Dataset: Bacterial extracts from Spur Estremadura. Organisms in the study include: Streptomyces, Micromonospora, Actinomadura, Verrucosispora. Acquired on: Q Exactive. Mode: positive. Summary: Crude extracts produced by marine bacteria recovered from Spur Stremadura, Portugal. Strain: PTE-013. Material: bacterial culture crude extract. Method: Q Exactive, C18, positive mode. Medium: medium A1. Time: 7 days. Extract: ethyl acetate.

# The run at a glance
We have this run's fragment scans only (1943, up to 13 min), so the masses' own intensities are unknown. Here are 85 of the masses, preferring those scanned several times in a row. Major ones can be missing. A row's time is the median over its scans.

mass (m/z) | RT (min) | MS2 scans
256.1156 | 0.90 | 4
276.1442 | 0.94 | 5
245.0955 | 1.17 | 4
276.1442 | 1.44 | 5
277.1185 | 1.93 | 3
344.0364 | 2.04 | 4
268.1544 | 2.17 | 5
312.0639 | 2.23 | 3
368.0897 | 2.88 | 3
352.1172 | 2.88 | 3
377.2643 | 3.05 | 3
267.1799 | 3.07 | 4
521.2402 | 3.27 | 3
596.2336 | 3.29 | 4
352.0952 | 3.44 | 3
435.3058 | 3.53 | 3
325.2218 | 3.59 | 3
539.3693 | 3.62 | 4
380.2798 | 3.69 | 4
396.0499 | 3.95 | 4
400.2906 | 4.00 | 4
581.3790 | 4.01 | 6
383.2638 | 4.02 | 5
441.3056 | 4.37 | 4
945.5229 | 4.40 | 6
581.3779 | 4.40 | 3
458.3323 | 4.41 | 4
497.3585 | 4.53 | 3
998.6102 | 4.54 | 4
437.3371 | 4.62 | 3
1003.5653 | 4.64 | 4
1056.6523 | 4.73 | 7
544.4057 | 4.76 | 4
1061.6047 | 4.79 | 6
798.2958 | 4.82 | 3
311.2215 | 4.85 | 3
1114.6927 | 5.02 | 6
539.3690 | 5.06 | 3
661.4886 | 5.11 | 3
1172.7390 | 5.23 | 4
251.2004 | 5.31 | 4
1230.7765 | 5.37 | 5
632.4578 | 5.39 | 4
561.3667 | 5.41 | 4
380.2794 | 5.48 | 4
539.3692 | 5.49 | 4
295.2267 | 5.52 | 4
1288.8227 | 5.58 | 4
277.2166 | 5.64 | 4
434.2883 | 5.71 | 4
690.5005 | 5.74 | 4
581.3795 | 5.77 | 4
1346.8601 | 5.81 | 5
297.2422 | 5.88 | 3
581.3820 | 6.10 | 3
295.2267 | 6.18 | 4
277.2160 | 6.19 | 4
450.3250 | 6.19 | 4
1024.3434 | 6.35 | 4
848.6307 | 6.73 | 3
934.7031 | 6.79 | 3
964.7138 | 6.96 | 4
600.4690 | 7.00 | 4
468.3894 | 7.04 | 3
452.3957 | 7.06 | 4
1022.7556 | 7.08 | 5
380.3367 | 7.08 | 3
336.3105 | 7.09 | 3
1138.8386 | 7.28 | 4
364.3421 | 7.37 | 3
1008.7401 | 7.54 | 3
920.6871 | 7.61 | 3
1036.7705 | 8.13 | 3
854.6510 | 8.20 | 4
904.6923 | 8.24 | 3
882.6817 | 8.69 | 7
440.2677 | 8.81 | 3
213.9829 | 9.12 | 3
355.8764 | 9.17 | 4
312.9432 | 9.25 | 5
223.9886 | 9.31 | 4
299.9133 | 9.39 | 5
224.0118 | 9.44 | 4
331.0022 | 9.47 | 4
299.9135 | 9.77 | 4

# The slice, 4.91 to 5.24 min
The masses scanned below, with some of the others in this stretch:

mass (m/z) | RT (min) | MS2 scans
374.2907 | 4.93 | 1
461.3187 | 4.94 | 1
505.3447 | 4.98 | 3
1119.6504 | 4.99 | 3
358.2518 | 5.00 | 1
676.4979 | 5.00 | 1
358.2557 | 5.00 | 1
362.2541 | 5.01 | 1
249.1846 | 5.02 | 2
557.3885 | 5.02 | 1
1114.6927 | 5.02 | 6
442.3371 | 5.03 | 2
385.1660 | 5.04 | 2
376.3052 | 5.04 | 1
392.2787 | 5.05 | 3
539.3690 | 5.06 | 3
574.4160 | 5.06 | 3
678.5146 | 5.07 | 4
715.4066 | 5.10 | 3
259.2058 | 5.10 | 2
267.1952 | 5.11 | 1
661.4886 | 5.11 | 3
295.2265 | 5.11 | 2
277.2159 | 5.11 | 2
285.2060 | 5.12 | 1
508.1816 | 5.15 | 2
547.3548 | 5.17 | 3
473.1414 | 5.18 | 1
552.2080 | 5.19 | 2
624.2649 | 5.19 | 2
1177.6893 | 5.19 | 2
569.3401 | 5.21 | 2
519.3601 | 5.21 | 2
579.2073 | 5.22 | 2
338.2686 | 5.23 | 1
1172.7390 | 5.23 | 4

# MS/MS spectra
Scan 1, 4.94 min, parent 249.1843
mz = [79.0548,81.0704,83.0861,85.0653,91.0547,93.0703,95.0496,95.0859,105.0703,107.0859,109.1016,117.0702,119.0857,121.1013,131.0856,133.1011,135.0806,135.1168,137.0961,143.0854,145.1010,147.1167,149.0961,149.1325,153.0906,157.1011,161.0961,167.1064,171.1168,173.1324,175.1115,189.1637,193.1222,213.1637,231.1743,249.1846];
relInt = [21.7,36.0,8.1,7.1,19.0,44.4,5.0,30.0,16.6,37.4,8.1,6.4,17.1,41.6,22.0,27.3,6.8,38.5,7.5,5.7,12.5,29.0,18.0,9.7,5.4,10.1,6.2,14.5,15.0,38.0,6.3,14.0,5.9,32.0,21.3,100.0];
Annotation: Ion formula C16H25O2+; adduct and structure open. Confidence 1.00.
Peak formulas, by exact mass:
- m/z 79.0548 C6H7+ (C10H18O2 lost)
- m/z 81.0704 C6H9+ (C10H16O2 lost)
- m/z 83.0861 C6H11+ (C10H14O2 lost)
- m/z 85.0653 C5H9O+ (C11H16O lost)
- m/z 91.0547 C7H7+ (C9H18O2 lost)
- m/z 93.0703 C7H9+ (C9H16O2 lost)
- m/z 95.0496 C6H7O+ (C10H18O lost)
- m/z 95.0859 C7H11+ (C9H14O2 lost)
- m/z 105.0703 C8H9+ (C8H16O2 lost)
- m/z 107.0859 C8H11+ (C8H14O2 lost)
- m/z 109.1016 C8H13+ (C8H12O2 lost)
- m/z 117.0702 C9H9+ (C7H16O2 lost)
- m/z 119.0857 C9H11+ (C7H14O2 lost)
- m/z 121.1013 C9H13+ (C7H12O2 lost)
- m/z 131.0856 C10H11+ (C6H14O2 lost)
- m/z 133.1011 C10H13+ (C6H12O2 lost)
- m/z 135.0806 C9H11O+ (C7H14O lost)
- m/z 135.1168 C10H15+ (C6H10O2 lost)
- m/z 137.0961 C9H13O+ (C7H12O lost)
- m/z 145.1010 C11H13+ (C5H12O2 lost)
- m/z 147.1167 C11H15+ (C5H10O2 lost)
- m/z 149.0961 C10H13O+ (C6H12O lost)
- m/z 149.1325 C11H17+ (C5H8O2 lost)
- m/z 153.0906 C9H13O2+ (C7H12 lost)
- m/z 161.0961 C11H13O+ (C5H12O lost)
- m/z 167.1064 C10H15O2+ (C6H10 lost)
- m/z 171.1168 C13H15+
- m/z 173.1324 C13H17+ (C3H8O2 lost)
- m/z 175.1115 C12H15O+ (C4H10O lost)
- m/z 189.1637 C14H21+ (C2H4O2 lost)
- m/z 193.1222 C12H17O2+ (C4H8 lost)
- m/z 213.1637 C16H21+ (2 H2O lost)
- m/z 231.1743 C16H23O+ (H2O lost)
- m/z 249.1846 C16H25O2+ (precursor)

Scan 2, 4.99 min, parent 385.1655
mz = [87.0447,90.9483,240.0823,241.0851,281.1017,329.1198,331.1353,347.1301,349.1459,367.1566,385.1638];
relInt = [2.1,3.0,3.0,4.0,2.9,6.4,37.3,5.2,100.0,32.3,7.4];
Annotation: Probably not a sample metabolite as such: iron adduct ion, FeC18H33O5+. Confidence 0.64.

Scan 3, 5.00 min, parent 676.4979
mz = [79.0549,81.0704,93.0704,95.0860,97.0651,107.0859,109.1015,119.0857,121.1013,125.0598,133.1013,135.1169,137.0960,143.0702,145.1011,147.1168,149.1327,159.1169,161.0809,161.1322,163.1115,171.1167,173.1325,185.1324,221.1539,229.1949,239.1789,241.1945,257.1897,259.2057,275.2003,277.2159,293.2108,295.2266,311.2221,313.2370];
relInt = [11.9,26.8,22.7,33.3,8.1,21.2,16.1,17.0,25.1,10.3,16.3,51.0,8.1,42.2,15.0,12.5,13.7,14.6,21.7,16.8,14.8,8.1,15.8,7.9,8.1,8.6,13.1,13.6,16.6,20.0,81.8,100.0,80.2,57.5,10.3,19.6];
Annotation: Fragments with one fitting formula: 173.1325 C13H17+, 171.1167 C13H15+, 163.1115 C11H15O+, 161.1322 C12H17+, 161.0809 C7H13O4+, 159.1169 C12H15+, 149.1327 C11H17+, 147.1168 C11H15+, 145.1011 C11H13+, 143.0702 C7H11O3+, 137.0960 C9H13O+, 135.1169 C10H15+, 133.1013 C10H13+, 125.0598 C7H9O2+, 121.1013 C9H13+, 119.0857 C9H11+, 109.1015 C8H13+, 107.0859 C8H11+, 97.0651 C6H9O+, 95.0860 C7H11+, 93.0704 C7H9+, 81.0704 C6H9+. Formula candidates: C36H70NO10+, score 0.44.

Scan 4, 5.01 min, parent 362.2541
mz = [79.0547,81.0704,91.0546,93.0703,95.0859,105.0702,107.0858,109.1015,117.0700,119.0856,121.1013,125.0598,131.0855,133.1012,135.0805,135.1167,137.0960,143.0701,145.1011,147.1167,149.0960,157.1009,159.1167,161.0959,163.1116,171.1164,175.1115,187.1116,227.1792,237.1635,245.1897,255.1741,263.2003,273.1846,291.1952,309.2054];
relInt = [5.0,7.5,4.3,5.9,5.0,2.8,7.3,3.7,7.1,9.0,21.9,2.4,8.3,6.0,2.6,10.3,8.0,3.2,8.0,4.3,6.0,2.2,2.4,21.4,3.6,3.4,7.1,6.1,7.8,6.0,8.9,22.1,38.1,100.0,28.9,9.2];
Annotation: Ion C18H36NO6+, likely [M+NH4]+ of C18H32O6; structure open. Confidence 0.95.
Peak formulas, by exact mass:
- m/z 79.0547 C6H7+
- m/z 81.0704 C6H9+
- m/z 91.0546 C7H7+
- m/z 93.0703 C7H9+
- m/z 95.0859 C7H11+
- m/z 107.0858 C8H11+
- m/z 117.0700 C9H9+
- m/z 119.0856 C9H11+
- m/z 121.1013 C9H13+
- m/z 131.0855 C10H11+
- m/z 133.1012 C10H13+
- m/z 135.1167 C10H15+
- m/z 137.0960 C9H13O+
- m/z 145.1011 C11H13+
- m/z 147.1167 C11H15+
- m/z 149.0960 C10H13O+
- m/z 161.0959 C11H13O+
- m/z 175.1115 C12H15O+
- m/z 187.1116 C13H15O+
- m/z 227.1792 C17H23+
- m/z 245.1897 C17H25O+
- m/z 263.2003 C17H27O2+
- m/z 273.1846 C18H25O2+
- m/z 291.1952 C18H27O3+
- m/z 309.2054 C18H29O4+ (2 H2O + NH3 lost)

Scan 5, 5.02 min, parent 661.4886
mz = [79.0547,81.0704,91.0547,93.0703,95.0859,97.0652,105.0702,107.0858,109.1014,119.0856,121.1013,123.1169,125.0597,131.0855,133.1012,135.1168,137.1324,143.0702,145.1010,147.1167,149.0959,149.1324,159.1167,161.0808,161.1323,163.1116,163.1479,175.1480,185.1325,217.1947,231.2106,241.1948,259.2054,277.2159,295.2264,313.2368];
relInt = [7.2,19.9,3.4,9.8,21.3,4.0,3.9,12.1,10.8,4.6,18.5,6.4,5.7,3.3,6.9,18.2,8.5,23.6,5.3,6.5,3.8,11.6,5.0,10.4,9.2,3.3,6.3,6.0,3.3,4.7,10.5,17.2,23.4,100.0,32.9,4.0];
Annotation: Ion formula probably C36H69O10+. Confidence 0.69.
Peak formulas, by exact mass:
- m/z 79.0547 C6H7+
- m/z 81.0704 C6H9+
- m/z 93.0703 C7H9+
- m/z 95.0859 C7H11+
- m/z 97.0652 C6H9O+
- m/z 107.0858 C8H11+
- m/z 109.1014 C8H13+
- m/z 119.0856 C9H11+
- m/z 121.1013 C9H13+
- m/z 123.1169 C9H15+
- m/z 125.0597 C7H9O2+
- m/z 133.1012 C10H13+
- m/z 135.1168 C10H15+
- m/z 137.1324 C10H17+
- m/z 143.0702 C7H11O3+
- m/z 145.1010 C11H13+
- m/z 147.1167 C11H15+
- m/z 149.1324 C11H17+
- m/z 159.1167 C12H15+
- m/z 161.0808 C7H13O4+
- m/z 161.1323 C12H17+
- m/z 163.1479 C12H19+
- m/z 175.1480 C13H19+
- m/z 217.1947 C16H25+
- m/z 231.2106 C17H27+
- m/z 241.1948 C18H25+
- m/z 259.2054 C18H27O+
- m/z 277.2159 C18H29O2+
- m/z 295.2264 C18H31O3+
- m/z 313.2368 C18H33O4+

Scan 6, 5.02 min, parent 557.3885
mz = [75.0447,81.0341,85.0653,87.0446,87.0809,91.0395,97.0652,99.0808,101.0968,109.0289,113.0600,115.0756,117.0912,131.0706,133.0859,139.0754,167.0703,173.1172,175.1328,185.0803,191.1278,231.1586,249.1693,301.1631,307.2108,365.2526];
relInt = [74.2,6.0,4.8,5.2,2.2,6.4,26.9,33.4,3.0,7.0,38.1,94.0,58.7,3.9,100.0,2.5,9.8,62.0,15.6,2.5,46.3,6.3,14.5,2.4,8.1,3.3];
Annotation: Ion C27H57O11+, likely [M+H]+ of C27H56O11; structure open. Confidence 0.96.
Peak formulas, by exact mass:
- m/z 75.0447 C3H7O2+
- m/z 81.0341 C5H5O+
- m/z 85.0653 C5H9O+
- m/z 87.0446 C4H7O2+
- m/z 91.0395 C3H7O3+
- m/z 97.0652 C6H9O+
- m/z 99.0808 C6H11O+
- m/z 109.0289 C6H5O2+
- m/z 113.0600 C6H9O2+
- m/z 115.0756 C6H11O2+
- m/z 117.0912 C6H13O2+
- m/z 133.0859 C6H13O3+
- m/z 167.0703 C9H11O3+
- m/z 173.1172 C9H17O3+
- m/z 175.1328 C9H19O3+
- m/z 191.1278 C9H19O4+
- m/z 231.1586 C12H23O4+
- m/z 249.1693 C12H25O5+
- m/z 307.2108 C15H31O6+

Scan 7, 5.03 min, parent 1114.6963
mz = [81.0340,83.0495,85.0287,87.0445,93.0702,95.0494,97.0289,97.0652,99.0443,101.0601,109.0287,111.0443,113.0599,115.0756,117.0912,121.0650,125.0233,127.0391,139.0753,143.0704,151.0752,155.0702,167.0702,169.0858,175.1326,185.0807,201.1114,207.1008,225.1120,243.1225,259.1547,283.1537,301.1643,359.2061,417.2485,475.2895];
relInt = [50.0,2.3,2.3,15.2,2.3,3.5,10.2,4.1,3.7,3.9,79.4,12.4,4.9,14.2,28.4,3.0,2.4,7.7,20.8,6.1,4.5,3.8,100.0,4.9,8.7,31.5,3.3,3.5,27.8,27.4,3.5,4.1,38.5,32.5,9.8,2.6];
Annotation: Fragments with one fitting formula: 143.0704 C7H11O3+, 127.0391 C6H7O3+, 117.0912 C6H13O2+, 115.0756 C6H11O2+, 111.0443 C6H7O2+, 109.0287 C6H5O2+, 97.0289 C5H5O2+, 87.0445 C4H7O2+, 81.0340 C5H5O+.

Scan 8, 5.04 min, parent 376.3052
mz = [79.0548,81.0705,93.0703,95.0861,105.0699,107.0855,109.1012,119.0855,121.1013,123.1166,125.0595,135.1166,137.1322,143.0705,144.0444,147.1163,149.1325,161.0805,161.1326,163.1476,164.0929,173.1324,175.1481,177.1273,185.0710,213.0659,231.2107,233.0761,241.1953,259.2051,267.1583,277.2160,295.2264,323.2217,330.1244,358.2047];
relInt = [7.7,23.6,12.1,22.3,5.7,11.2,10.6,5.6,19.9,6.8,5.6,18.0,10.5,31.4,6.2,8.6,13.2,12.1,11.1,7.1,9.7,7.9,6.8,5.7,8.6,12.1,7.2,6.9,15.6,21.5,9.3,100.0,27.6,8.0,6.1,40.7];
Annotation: Ion formula probably C20H42NO5+. Confidence 0.76.
Peak formulas, by exact mass:
- m/z 79.0548 C6H7+
- m/z 81.0705 C6H9+
- m/z 93.0703 C7H9+
- m/z 95.0861 C7H11+
- m/z 105.0699 C8H9+
- m/z 107.0855 C8H11+
- m/z 109.1012 C8H13+
- m/z 119.0855 C9H11+
- m/z 121.1013 C9H13+
- m/z 123.1166 C9H15+
- m/z 125.0595 C7H9O2+
- m/z 135.1166 C10H15+
- m/z 137.1322 C10H17+
- m/z 143.0705 C7H11O3+
- m/z 147.1163 C11H15+
- m/z 149.1325 C11H17+
- m/z 161.0805 C7H13O4+
- m/z 161.1326 C12H17+
- m/z 163.1476 C12H19+
- m/z 173.1324 C13H17+
- m/z 175.1481 C13H19+
- m/z 177.1273 C12H17O+
- m/z 231.2107 C17H27+
- m/z 259.2051 C18H27O+
- m/z 277.2160 C18H29O2+
- m/z 295.2264 C18H31O3+
Ranked candidates for C20H38O5 [M+NH4]+:
- 13,14-dihydro Prostaglandin F1-alpha, CCCCCC(O)CCC1C(O)CC(O)C1CCCCCCC(=O)O (0.07)
- 9,13-dihydroxy-12-ethoxy-10-octadecenoic acid, CCCCCC(O)C(C=CC(O)CCCCCCCC(=O)O)OCC (0.06)
- something else (0.87)

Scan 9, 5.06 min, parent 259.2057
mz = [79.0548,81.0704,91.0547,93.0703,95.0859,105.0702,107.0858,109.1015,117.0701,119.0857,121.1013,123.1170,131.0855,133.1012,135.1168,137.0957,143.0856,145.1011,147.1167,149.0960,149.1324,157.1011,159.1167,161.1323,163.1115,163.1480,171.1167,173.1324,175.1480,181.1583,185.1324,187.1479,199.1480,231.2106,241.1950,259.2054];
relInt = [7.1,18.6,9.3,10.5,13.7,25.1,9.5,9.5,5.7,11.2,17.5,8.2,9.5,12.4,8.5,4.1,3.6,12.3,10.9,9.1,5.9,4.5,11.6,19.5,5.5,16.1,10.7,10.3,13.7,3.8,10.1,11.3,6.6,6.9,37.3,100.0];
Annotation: Ion formula C18H27O+; adduct and structure open. Confidence 1.00. Likely class: Fatty Acyls.
Peak formulas, by exact mass:
- m/z 79.0548 C6H7+ (C12H20O lost)
- m/z 81.0704 C6H9+ (C12H18O lost)
- m/z 91.0547 C7H7+ (C11H20O lost)
- m/z 93.0703 C7H9+ (C11H18O lost)
- m/z 95.0859 C7H11+ (C11H16O lost)
- m/z 105.0702 C8H9+ (C10H18O lost)
- m/z 107.0858 C8H11+ (C10H16O lost)
- m/z 109.1015 C8H13+ (C10H14O lost)
- m/z 117.0701 C9H9+ (C9H18O lost)
- m/z 119.0857 C9H11+ (C9H16O lost)
- m/z 121.1013 C9H13+ (C9H14O lost)
- m/z 123.1170 C9H15+ (C9H12O lost)
- m/z 131.0855 C10H11+ (C8H16O lost)
- m/z 133.1012 C10H13+ (C8H14O lost)
- m/z 135.1168 C10H15+ (C8H12O lost)
- m/z 137.0957 C9H13O+ (C9H14 lost)
- m/z 143.0856 C11H11+ (C7H16O lost)
- m/z 145.1011 C11H13+ (C7H14O lost)
- m/z 147.1167 C11H15+ (C7H12O lost)
- m/z 149.0960 C10H13O+ (C8H14 lost)
- m/z 149.1324 C11H17+ (C7H10O lost)
- m/z 157.1011 C12H13+ (C6H14O lost)
- m/z 159.1167 C12H15+ (C6H12O lost)
- m/z 161.1323 C12H17+ (C6H10O lost)
- m/z 163.1115 C11H15O+ (C7H12 lost)
- m/z 163.1480 C12H19+ (C6H8O lost)
- m/z 171.1167 C13H15+ (C5H12O lost)
- m/z 173.1324 C13H17+ (C5H10O lost)
- m/z 175.1480 C13H19+ (C5H8O lost)
- m/z 181.1583 C12H21O+ (C6H6 lost)
- m/z 185.1324 C14H17+ (C4H10O lost)
- m/z 187.1479 C14H19+ (C4H8O lost)
- m/z 199.1480 C15H19+ (C3H8O lost)
- m/z 231.2106 C17H27+ (CO lost)
- m/z 241.1950 C18H25+ (H2O lost)
- m/z 259.2054 C18H27O+ (precursor)

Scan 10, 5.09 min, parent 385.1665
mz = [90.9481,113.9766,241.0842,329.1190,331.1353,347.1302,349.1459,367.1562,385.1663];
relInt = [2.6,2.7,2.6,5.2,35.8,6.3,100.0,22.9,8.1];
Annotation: Probably not a sample metabolite as such: iron adduct ion, FeC18H33O5+. Confidence 0.64.

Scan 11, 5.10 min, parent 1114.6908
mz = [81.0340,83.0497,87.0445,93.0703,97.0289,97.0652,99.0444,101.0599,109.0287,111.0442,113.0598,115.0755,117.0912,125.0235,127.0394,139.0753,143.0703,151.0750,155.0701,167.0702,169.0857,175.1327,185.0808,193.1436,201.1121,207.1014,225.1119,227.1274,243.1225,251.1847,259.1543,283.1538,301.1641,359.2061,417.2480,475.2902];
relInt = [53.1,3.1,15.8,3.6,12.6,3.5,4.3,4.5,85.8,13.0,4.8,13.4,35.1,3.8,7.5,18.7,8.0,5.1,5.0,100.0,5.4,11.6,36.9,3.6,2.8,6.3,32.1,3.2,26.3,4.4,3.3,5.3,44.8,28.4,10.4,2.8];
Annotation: Fragments with one fitting formula: 155.0701 C8H11O3+, 143.0703 C7H11O3+, 127.0394 C6H7O3+, 117.0912 C6H13O2+, 115.0755 C6H11O2+, 111.0442 C6H7O2+, 109.0287 C6H5O2+, 97.0289 C5H5O2+, 87.0445 C4H7O2+, 81.0340 C5H5O+.

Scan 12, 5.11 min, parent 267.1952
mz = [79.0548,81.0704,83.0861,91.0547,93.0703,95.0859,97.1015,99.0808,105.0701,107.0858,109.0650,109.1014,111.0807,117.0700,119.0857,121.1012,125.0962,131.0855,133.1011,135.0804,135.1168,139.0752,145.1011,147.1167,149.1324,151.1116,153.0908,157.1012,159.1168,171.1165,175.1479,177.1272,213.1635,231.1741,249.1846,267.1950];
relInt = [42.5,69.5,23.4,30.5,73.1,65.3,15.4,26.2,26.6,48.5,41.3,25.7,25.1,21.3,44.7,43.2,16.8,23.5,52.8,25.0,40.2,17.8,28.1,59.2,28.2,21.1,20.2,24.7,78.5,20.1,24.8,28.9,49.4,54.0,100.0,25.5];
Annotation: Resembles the [M+H-H2O]+ spectrum of FA 18:2;O3 (m/z 311.2217); the precursor differs by -C2H4O. That gives C16H27O3+. The scaffold is a hypothesis.
Peak formulas, by exact mass:
- m/z 79.0548 C6H7+ (C10H20O3 lost)
- m/z 81.0704 C6H9+ (C10H18O3 lost)
- m/z 83.0861 C6H11+ (C10H16O3 lost)
- m/z 91.0547 C7H7+ (C9H20O3 lost)
- m/z 93.0703 C7H9+ (C9H18O3 lost)
- m/z 95.0859 C7H11+ (C9H16O3 lost)
- m/z 97.1015 C7H13+ (C9H14O3 lost)
- m/z 105.0701 C8H9+ (C8H18O3 lost)
- m/z 107.0858 C8H11+ (C8H16O3 lost)
- m/z 109.0650 C7H9O+ (C9H18O2 lost)
- m/z 109.1014 C8H13+ (C8H14O3 lost)
- m/z 111.0807 C7H11O+ (C9H16O2 lost)
- m/z 117.0700 C9H9+
- m/z 119.0857 C9H11+ (C7H16O3 lost)
- m/z 121.1012 C9H13+ (C7H14O3 lost)
- m/z 125.0962 C8H13O+ (C8H14O2 lost)
- m/z 131.0855 C10H11+
- m/z 133.1011 C10H13+ (C6H14O3 lost)
- m/z 135.0804 C9H11O+ (C7H16O2 lost)
- m/z 135.1168 C10H15+ (C6H12O3 lost)
- m/z 145.1011 C11H13+
- m/z 147.1167 C11H15+ (C5H12O3 lost)
- m/z 149.1324 C11H17+ (C5H10O3 lost)
- m/z 151.1116 C10H15O+ (C6H12O2 lost)
- m/z 171.1165 C13H15+
- m/z 177.1272 C12H17O+ (C4H10O2 lost)
- m/z 213.1635 C16H21+ (3 H2O lost)
- m/z 231.1741 C16H23O+ (2 H2O lost)
- m/z 249.1846 C16H25O2+ (H2O lost)
- m/z 267.1950 C16H27O3+ (precursor)

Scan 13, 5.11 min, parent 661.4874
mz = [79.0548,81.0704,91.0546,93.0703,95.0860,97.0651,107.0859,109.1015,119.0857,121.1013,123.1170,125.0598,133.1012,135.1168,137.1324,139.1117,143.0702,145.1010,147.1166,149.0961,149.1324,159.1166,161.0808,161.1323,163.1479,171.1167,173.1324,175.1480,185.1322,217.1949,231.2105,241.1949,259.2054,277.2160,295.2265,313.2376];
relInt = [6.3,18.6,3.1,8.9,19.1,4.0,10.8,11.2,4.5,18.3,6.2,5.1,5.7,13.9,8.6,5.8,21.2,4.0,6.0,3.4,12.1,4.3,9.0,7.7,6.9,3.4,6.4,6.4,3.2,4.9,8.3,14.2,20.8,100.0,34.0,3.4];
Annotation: Ion formula probably C36H69O10+. Confidence 0.69.
Peak formulas, by exact mass:
- m/z 79.0548 C6H7+
- m/z 81.0704 C6H9+
- m/z 93.0703 C7H9+
- m/z 95.0860 C7H11+
- m/z 107.0859 C8H11+
- m/z 109.1015 C8H13+
- m/z 119.0857 C9H11+
- m/z 121.1013 C9H13+
- m/z 123.1170 C9H15+
- m/z 125.0598 C7H9O2+
- m/z 133.1012 C10H13+
- m/z 135.1168 C10H15+
- m/z 137.1324 C10H17+
- m/z 139.1117 C9H15O+
- m/z 143.0702 C7H11O3+
- m/z 145.1010 C11H13+
- m/z 147.1166 C11H15+
- m/z 149.1324 C11H17+
- m/z 159.1166 C12H15+
- m/z 161.0808 C7H13O4+
- m/z 161.1323 C12H17+
- m/z 163.1479 C12H19+
- m/z 173.1324 C13H17+
- m/z 175.1480 C13H19+
- m/z 217.1949 C16H25+
- m/z 231.2105 C17H27+
- m/z 241.1949 C18H25+
- m/z 259.2054 C18H27O+
- m/z 277.2160 C18H29O2+
- m/z 295.2265 C18H31O3+

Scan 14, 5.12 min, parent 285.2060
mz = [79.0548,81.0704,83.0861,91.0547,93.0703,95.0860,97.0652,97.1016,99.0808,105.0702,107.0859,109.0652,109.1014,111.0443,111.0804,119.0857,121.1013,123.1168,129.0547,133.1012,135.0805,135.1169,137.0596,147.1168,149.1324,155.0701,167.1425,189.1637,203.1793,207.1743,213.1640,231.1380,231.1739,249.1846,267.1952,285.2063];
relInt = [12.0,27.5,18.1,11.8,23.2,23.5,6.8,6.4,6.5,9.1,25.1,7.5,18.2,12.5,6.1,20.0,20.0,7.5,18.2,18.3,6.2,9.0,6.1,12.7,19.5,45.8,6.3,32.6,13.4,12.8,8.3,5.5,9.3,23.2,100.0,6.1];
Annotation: Ion formula C16H29O4+; adduct and structure open. Confidence 0.97.
Peak formulas, by exact mass:
- m/z 79.0548 C6H7+
- m/z 81.0704 C6H9+
- m/z 83.0861 C6H11+
- m/z 91.0547 C7H7+
- m/z 93.0703 C7H9+ (C9H20O4 lost)
- m/z 95.0860 C7H11+ (C9H18O4 lost)
- m/z 97.0652 C6H9O+ (C10H20O3 lost)
- m/z 97.1016 C7H13+ (C9H16O4 lost)
- m/z 99.0808 C6H11O+ (C10H18O3 lost)
- m/z 105.0702 C8H9+
- m/z 107.0859 C8H11+ (C8H18O4 lost)
- m/z 109.0652 C7H9O+ (C9H20O3 lost)
- m/z 109.1014 C8H13+ (C8H16O4 lost)
- m/z 111.0443 C6H7O2+ (C10H22O2 lost)
- m/z 111.0804 C7H11O+ (C9H18O3 lost)
- m/z 119.0857 C9H11+
- m/z 121.1013 C9H13+ (C7H16O4 lost)
- m/z 123.1168 C9H15+ (C7H14O4 lost)
- m/z 129.0547 C6H9O3+ (C10H20O lost)
- m/z 133.1012 C10H13+
- m/z 135.0805 C9H11O+
- m/z 135.1169 C10H15+ (C6H14O4 lost)
- m/z 137.0596 C8H9O2+
- m/z 147.1168 C11H15+
- m/z 149.1324 C11H17+ (C5H12O4 lost)
- m/z 155.0701 C8H11O3+ (C8H18O lost)
- m/z 167.1425 C11H19O+ (C5H10O3 lost)
- m/z 189.1637 C14H21+
- m/z 203.1793 C15H23+
- m/z 207.1743 C14H23O+ (C2H6O3 lost)
- m/z 213.1640 C16H21+
- m/z 231.1739 C16H23O+ (3 H2O lost)
- m/z 249.1846 C16H25O2+ (2 H2O lost)
- m/z 267.1952 C16H27O3+ (H2O lost)
- m/z 285.2063 C16H29O4+ (precursor)

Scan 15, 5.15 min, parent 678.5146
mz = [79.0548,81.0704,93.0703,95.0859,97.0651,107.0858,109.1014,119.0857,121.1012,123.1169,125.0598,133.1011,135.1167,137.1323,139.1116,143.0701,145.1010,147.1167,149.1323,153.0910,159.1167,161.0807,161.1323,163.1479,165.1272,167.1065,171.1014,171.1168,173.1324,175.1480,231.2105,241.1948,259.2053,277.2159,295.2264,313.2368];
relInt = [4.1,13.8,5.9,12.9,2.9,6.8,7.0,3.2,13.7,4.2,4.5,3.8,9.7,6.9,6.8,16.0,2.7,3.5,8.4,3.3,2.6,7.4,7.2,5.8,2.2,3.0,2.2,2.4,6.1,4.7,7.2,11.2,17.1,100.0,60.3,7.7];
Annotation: Formula candidates: C36H72NO10+, score 0.79. If right, neutral C36H68O10, [M+NH4]+. Assuming C36H72NO10+: assigned ions: 313.2368 C18H33O4+, 295.2264 C18H31O3+, 277.2159 C18H29O2+, 259.2053 C18H27O+, 241.1948 C18H25+, 231.2105 C17H27+, 175.1480 C13H19+, 173.1324 C13H17+, 163.1479 C12H19+, 161.1323 C12H17+, 161.0807 C7H13O4+, 149.1323 C11H17+, 143.0701 C7H11O3+, 139.1116 C9H15O+, 137.1323 C10H17+, 135.1167 C10H15+, 125.0598 C7H9O2+, 123.1169 C9H15+, 121.1012 C9H13+, 109.1014 C8H13+, 107.0858 C8H11+, 95.0859 C7H11+, 93.0703 C7H9+, 81.0704 C6H9+, 79.0548 C6H7+.

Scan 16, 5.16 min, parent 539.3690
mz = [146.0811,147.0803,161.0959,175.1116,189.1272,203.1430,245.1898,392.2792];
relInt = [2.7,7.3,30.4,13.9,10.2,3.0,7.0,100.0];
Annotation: Formula candidates: C29H51N2O7+, score 0.75. Assuming C29H51N2O7+: fragments: 392.2792 C23H38NO4+, 245.1898 C17H25O+, 189.1272 C13H17O+, 175.1116 C12H15O+, 161.0959 C11H13O+, 147.0803 C10H11O+.

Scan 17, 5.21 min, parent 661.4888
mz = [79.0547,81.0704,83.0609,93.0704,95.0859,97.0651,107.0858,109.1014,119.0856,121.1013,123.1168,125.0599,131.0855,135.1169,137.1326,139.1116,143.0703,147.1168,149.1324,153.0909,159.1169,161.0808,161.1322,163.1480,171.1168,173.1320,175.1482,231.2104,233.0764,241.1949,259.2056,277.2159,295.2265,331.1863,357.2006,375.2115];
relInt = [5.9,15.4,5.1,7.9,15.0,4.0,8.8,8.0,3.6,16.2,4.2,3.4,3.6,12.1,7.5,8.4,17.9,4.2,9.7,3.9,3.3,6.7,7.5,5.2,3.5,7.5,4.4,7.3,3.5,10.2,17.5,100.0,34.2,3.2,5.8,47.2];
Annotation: Ion formula probably C36H69O10+. Confidence 0.69.
Peak formulas, by exact mass:
- m/z 79.0547 C6H7+
- m/z 81.0704 C6H9+
- m/z 93.0704 C7H9+
- m/z 95.0859 C7H11+
- m/z 97.0651 C6H9O+
- m/z 107.0858 C8H11+
- m/z 109.1014 C8H13+
- m/z 121.1013 C9H13+
- m/z 123.1168 C9H15+
- m/z 135.1169 C10H15+
- m/z 137.1326 C10H17+
- m/z 139.1116 C9H15O+
- m/z 143.0703 C7H11O3+
- m/z 147.1168 C11H15+
- m/z 149.1324 C11H17+
- m/z 161.0808 C7H13O4+
- m/z 161.1322 C12H17+
- m/z 163.1480 C12H19+
- m/z 173.1320 C13H17+
- m/z 175.1482 C13H19+
- m/z 231.2104 C17H27+
- m/z 241.1949 C18H25+
- m/z 259.2056 C18H27O+
- m/z 277.2159 C18H29O2+
- m/z 295.2265 C18H31O3+

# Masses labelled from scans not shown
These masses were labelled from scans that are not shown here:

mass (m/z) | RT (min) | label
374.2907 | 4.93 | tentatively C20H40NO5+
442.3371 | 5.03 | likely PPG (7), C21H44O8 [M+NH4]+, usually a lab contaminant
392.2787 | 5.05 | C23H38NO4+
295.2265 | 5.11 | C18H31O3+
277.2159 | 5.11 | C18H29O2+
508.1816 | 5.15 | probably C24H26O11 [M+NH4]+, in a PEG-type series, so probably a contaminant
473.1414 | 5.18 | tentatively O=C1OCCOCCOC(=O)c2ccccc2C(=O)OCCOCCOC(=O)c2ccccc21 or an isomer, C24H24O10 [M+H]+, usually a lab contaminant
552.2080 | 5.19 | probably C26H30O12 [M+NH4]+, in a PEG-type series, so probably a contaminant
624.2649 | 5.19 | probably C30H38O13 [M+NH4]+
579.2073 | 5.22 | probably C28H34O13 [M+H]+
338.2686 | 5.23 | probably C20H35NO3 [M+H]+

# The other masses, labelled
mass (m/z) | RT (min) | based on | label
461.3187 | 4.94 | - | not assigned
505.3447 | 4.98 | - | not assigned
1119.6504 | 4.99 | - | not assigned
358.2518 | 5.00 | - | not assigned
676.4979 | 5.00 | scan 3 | not assigned
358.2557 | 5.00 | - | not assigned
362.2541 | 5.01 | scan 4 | probably C18H32O6 [M+NH4]+
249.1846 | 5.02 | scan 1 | C16H25O2+
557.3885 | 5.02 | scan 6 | probably C27H56O11 [M+H]+
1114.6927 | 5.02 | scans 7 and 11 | not assigned
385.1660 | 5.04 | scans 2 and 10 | probably an iron adduct ion
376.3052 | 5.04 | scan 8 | tentatively C20H42NO5+
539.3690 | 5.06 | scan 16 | not assigned
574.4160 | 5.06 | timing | probably [M+NH4]+ of the molecule that gives 557.3885 (C27H56O11)
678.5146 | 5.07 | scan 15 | not assigned
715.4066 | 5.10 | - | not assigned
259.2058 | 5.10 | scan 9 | C18H27O+
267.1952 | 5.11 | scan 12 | C16H27O3+
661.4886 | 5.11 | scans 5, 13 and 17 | tentatively C36H69O10+
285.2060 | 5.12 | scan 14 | C16H29O4+
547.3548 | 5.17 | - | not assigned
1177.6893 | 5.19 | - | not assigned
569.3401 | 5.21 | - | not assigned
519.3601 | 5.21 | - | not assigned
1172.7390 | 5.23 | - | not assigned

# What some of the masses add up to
- At 5.02 min, 2 masses probably come from one molecule, C27H56O11: 557.3885 [M+H]+ and 574.4160 [M+NH4]+.